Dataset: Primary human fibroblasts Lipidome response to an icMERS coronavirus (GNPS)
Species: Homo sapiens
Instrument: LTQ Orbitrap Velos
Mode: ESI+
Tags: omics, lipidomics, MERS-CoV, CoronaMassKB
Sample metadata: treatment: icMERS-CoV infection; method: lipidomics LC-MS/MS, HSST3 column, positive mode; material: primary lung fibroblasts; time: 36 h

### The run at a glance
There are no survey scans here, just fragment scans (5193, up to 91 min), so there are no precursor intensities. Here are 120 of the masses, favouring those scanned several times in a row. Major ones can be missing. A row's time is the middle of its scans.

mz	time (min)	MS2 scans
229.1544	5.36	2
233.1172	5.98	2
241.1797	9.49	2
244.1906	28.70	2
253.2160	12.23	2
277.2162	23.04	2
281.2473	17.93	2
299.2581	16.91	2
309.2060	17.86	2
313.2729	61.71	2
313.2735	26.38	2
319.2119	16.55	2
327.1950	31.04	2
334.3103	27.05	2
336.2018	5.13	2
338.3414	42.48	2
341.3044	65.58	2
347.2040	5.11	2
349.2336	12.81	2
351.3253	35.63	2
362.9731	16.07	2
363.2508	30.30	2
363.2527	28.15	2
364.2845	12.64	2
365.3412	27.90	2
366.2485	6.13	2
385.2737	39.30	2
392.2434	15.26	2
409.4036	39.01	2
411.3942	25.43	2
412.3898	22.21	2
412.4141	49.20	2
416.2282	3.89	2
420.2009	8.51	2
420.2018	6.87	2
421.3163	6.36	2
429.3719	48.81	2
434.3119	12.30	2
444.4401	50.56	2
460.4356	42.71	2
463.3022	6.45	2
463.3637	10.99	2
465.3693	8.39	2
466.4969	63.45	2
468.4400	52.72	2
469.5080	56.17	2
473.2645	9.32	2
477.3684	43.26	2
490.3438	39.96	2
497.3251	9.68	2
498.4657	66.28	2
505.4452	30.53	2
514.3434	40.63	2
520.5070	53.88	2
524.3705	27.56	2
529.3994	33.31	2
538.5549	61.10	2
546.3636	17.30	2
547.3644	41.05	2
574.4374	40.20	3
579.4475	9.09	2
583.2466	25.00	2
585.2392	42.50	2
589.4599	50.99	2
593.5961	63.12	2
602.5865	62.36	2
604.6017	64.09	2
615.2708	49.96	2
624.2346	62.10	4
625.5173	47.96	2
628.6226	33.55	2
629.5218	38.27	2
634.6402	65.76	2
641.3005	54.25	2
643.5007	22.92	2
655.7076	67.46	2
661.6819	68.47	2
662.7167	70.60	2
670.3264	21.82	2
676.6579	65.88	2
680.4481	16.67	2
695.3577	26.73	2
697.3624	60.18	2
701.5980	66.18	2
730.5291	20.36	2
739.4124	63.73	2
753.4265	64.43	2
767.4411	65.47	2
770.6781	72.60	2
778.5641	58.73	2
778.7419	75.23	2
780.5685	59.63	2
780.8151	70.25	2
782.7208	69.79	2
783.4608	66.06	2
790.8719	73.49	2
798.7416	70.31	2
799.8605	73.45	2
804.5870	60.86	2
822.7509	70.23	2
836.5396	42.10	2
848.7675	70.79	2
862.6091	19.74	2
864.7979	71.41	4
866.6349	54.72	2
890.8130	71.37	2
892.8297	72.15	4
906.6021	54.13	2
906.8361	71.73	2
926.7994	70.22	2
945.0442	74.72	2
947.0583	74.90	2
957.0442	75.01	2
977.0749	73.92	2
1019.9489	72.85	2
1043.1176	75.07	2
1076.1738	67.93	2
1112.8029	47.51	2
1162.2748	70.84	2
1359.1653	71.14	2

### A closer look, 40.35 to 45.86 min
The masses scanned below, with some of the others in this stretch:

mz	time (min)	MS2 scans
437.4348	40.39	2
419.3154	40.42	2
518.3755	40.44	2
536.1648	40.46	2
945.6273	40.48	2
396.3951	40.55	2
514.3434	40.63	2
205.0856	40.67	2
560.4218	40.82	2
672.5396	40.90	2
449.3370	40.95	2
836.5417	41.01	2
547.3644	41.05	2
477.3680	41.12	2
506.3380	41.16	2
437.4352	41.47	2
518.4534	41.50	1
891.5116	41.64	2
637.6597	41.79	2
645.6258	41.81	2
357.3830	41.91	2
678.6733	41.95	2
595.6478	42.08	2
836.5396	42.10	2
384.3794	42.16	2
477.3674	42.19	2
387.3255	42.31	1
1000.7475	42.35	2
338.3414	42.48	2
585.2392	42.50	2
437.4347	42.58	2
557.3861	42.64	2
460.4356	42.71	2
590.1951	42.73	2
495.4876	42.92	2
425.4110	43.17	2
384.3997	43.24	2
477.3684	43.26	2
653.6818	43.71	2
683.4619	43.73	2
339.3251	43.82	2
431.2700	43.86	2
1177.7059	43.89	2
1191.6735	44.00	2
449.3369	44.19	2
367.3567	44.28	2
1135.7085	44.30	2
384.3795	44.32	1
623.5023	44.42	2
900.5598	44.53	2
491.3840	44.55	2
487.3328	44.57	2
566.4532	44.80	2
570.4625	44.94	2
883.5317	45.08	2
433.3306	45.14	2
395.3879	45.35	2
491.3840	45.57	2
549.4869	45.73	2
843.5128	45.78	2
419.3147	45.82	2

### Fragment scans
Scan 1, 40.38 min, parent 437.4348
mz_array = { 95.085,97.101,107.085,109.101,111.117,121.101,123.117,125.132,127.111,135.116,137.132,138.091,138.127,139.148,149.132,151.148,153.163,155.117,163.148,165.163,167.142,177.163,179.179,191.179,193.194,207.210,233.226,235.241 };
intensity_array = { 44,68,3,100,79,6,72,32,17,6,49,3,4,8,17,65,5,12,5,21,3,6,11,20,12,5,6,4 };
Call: Assigned ions: 151.148 C11H19+, 137.132 C10H17+, 123.117 C9H15+, 111.117 C8H15+, 109.101 C8H13+, 97.101 C7H13+. Ion C29H57O2+, likely [M+H]+ of C29H56O2; structure open.

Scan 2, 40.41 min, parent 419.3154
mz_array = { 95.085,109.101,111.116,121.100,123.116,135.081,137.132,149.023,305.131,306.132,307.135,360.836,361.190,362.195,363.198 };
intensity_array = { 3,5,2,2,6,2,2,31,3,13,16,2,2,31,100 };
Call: Assigned ions: 149.023 C8H5O3+, 123.116 C9H15+, 109.101 C8H13+. Ion C26H43O4+, likely [M+H]+ of C26H42O4; structure open. Some main peaks are unassigned, so the spectrum may be mixed.

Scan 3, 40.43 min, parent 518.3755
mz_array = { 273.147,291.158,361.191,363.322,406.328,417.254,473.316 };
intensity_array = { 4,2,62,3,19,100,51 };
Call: Neutral losses: C2H7N to 473.316. Ranked ion formulas (unconfirmed): C31H53NO3P+, score 0.09.

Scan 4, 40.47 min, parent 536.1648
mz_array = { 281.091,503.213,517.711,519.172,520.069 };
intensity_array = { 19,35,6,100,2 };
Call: Likely siloxane background ion. A better scan would help confirm this.

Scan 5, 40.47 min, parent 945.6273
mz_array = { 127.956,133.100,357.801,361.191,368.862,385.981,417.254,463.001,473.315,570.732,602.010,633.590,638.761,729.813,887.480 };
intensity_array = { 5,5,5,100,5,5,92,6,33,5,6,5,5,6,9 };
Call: Tentative composition C58H91O6P2+.
Chance of each structure for C29H45O3P [2M+H]+: bis(2,4-ditert-butylphenyl) methyl phosphite, COP(Oc1ccc(C(C)(C)C)cc1C(C)(C)C)Oc1ccc(C(C)(C)C)cc1C(C)(C)C: 29% | CC(C)(C)c1ccc(OP(C)(=O)Oc2ccc(C(C)(C)C)cc2C(C)(C)C)c(C(C)(C)C)c1: 11% | something else: 60%

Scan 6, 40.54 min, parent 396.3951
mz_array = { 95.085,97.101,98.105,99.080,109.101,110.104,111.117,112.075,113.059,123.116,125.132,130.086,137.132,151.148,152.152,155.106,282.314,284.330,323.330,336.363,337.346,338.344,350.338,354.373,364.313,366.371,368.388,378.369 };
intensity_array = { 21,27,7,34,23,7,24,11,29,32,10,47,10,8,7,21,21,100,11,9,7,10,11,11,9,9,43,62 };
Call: Low-mass fragments fit 123.116 C9H15+, 111.117 C8H15+, 109.101 C8H13+, 97.101 C7H13+, 95.085 C7H11+.

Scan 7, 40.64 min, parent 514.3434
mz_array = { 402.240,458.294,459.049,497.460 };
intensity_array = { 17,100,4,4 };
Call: Tentative composition C31H49NO3P+. This ion alone may not settle the call.

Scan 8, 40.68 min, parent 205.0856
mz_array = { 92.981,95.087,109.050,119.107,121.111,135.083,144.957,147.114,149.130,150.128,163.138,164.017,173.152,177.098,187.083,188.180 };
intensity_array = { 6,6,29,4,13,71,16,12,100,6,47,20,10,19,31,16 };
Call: Composition C12H13O3+; not identified further. A better scan would help confirm this. Some main peaks are unassigned, so the spectrum may be mixed.

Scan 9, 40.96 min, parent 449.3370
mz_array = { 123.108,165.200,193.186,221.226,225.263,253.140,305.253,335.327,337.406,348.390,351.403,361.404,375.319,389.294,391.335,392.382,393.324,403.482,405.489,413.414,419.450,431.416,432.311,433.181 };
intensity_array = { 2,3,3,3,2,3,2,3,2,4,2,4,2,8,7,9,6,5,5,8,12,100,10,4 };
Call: Tentative composition C26H45N2O4+. Some main peaks are unassigned, so the spectrum may be mixed.

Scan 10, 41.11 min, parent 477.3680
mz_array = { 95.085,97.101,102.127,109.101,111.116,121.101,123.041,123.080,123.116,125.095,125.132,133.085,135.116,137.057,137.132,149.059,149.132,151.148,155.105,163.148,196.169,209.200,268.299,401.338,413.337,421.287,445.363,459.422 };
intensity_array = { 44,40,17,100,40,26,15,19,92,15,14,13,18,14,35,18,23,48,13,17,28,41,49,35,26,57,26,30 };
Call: Low-mass fragments fit 151.148 C11H19+, 123.116 C9H15+, 111.116 C8H15+, 109.101 C8H13+, 95.085 C7H11+.

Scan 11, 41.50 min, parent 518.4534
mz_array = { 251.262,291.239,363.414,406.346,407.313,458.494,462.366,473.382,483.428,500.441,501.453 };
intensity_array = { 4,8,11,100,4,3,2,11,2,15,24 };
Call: Neutral losses: H2O to 500.441. Ranked ion formulas (unconfirmed): C33H60NO3+, score 0.86. Top candidate: [M+H]+ of C33H59NO3.

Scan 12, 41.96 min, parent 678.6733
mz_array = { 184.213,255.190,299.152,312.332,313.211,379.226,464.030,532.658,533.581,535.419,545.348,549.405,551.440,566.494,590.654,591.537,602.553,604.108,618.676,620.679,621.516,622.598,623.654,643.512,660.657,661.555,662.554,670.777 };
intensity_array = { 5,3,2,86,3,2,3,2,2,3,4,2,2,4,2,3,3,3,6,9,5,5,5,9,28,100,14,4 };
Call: Tentative composition C44H88NO3+. Some main peaks are unassigned, so the spectrum may be mixed.

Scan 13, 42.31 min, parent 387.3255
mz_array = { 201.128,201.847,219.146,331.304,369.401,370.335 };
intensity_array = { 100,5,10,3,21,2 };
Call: Ranked ion formulas (unconfirmed): C26H43O2+, score 0.67.

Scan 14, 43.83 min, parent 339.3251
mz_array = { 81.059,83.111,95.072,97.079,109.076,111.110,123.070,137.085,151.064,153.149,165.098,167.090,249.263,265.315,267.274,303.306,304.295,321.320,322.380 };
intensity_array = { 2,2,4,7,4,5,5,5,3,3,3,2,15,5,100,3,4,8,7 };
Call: Tentative composition C22H43O2+. Some main peaks are unassigned, so the spectrum may be mixed.

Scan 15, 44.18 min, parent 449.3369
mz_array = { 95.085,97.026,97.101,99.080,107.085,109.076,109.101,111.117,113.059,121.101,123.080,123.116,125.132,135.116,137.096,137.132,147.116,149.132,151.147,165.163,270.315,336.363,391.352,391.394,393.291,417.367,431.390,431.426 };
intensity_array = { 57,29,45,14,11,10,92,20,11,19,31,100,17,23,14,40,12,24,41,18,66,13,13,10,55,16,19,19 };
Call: Ranked ion formulas (unconfirmed): C26H45N2O4+, score 0.55. Top candidate: [M+H]+ of C26H44N2O4. If C26H45N2O4+: assigned ions: 270.315 C18H40N+, 123.116 C9H15+, 109.101 C8H13+.

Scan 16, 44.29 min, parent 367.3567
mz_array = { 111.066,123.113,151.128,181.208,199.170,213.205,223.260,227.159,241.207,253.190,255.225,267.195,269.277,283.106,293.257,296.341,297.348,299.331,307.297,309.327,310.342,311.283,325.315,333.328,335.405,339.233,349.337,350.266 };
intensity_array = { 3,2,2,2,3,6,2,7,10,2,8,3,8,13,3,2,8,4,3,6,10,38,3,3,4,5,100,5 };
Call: Tentative composition C24H47O2+. Some main peaks are unassigned, so the spectrum may be mixed.

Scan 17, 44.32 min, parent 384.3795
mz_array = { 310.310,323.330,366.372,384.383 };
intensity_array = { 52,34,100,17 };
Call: Assigned product ions: 366.372 C24H48NO+, 323.330 C22H43O+, 310.310 C20H40NO+. A weak lead: NAE 22:0, C24H49NO2, [M+H]+.

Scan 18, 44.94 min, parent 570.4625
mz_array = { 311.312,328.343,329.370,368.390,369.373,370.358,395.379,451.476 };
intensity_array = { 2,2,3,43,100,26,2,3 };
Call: Ranked ion formulas (unconfirmed): C33H65NO4P+, score 0.24.

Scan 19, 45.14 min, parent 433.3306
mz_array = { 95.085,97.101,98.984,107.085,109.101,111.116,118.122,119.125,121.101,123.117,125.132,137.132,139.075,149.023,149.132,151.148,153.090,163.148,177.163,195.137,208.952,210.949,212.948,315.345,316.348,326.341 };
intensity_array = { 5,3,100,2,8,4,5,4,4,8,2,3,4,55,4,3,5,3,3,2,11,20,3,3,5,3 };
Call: Tentative composition C27H45O4+. Some main peaks are unassigned, so the spectrum may be mixed.

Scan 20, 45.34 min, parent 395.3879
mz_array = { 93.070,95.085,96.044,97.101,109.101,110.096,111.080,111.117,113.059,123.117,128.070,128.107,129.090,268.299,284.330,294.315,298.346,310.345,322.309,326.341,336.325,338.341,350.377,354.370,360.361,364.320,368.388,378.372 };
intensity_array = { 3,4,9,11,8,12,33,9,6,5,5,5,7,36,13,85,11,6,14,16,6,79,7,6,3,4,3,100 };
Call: Low-mass fragments fit 111.117 C8H15+, 110.096 C7H12N+, 109.101 C8H13+, 97.101 C7H13+.

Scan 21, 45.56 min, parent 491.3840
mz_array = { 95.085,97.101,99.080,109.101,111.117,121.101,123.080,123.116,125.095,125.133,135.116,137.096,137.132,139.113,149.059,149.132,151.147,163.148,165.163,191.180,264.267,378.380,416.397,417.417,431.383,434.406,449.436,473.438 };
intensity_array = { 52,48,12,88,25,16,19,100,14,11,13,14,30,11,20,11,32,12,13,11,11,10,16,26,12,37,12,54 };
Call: Low-mass fragments fit 151.147 C11H19+, 123.116 C9H15+, 109.101 C8H13+, 97.101 C7H13+, 95.085 C7H11+.

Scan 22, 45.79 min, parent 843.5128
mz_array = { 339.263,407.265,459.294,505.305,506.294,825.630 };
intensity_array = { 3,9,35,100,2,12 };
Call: Tentative composition C46H77NaO10P+.

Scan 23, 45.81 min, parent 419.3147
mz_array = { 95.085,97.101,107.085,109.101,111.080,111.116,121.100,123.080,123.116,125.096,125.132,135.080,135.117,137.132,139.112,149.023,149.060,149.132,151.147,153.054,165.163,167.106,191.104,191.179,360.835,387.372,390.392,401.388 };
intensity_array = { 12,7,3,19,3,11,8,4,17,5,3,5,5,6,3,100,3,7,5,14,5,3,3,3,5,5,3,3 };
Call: Fragment formulas: 149.023 C8H5O3+, 123.116 C9H15+, 109.101 C8H13+. Ion C26H43O4+, likely [M+H]+ of C26H42O4; structure open.

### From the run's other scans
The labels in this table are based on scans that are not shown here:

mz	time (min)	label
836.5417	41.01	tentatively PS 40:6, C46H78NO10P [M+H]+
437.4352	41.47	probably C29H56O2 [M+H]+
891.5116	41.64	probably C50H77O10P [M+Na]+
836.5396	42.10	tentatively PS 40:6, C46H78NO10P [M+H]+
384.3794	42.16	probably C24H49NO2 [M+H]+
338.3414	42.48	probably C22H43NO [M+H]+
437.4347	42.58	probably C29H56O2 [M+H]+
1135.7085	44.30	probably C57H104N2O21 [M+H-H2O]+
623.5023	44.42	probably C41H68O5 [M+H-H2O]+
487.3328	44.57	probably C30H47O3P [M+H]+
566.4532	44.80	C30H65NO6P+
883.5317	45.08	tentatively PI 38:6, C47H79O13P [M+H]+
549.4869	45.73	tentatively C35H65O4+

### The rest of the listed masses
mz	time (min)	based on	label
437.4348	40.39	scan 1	probably C29H56O2 [M+H]+
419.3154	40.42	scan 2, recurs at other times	probably C26H42O4 [M+H]+ (the spectrum may be mixed) (perhaps background, or a peak's tail)
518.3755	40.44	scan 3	unassigned
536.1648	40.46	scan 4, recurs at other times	probably a siloxane background ion (perhaps background, or a peak's tail)
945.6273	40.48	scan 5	tentatively C58H91O6P2+
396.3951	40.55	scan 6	unassigned
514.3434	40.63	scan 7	tentatively C31H49NO3P+
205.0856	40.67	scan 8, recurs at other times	probably C12H13O3+ (the spectrum may be mixed) (perhaps background, or a peak's tail)
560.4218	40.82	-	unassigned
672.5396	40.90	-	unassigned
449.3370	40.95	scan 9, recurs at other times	tentatively C26H45N2O4+ (the spectrum may be mixed) (perhaps background, or a peak's tail)
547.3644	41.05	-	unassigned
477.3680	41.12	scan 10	unassigned
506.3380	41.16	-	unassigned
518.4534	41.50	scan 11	unassigned
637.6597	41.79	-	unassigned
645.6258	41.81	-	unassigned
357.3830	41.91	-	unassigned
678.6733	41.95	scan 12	tentatively C44H88NO3+ (the spectrum may be mixed)
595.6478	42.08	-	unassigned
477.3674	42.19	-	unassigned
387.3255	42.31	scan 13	unassigned
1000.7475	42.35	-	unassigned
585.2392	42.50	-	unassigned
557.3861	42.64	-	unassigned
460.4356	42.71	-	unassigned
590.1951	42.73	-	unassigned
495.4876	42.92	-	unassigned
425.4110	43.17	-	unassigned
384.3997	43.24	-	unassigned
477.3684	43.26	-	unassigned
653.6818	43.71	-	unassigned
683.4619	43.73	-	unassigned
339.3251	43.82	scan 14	tentatively C22H43O2+ (the spectrum may be mixed)
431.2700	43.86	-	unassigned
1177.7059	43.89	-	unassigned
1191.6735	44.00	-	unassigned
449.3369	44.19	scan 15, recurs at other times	unassigned (perhaps background, or a peak's tail)
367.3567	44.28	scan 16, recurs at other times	tentatively C24H47O2+ (the spectrum may be mixed) (perhaps background, or a peak's tail)
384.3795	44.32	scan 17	tentatively NAE 22:0, C24H49NO2 [M+H]+
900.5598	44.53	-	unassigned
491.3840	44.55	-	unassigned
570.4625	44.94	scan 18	unassigned
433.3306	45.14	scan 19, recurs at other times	tentatively C27H45O4+ (the spectrum may be mixed) (perhaps background, or a peak's tail)
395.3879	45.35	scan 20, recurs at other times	unassigned (perhaps background, or a peak's tail)
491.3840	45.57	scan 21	unassigned
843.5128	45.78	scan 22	tentatively C46H77NaO10P+
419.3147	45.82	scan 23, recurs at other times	probably C26H42O4 [M+H]+ (perhaps background, or a peak's tail)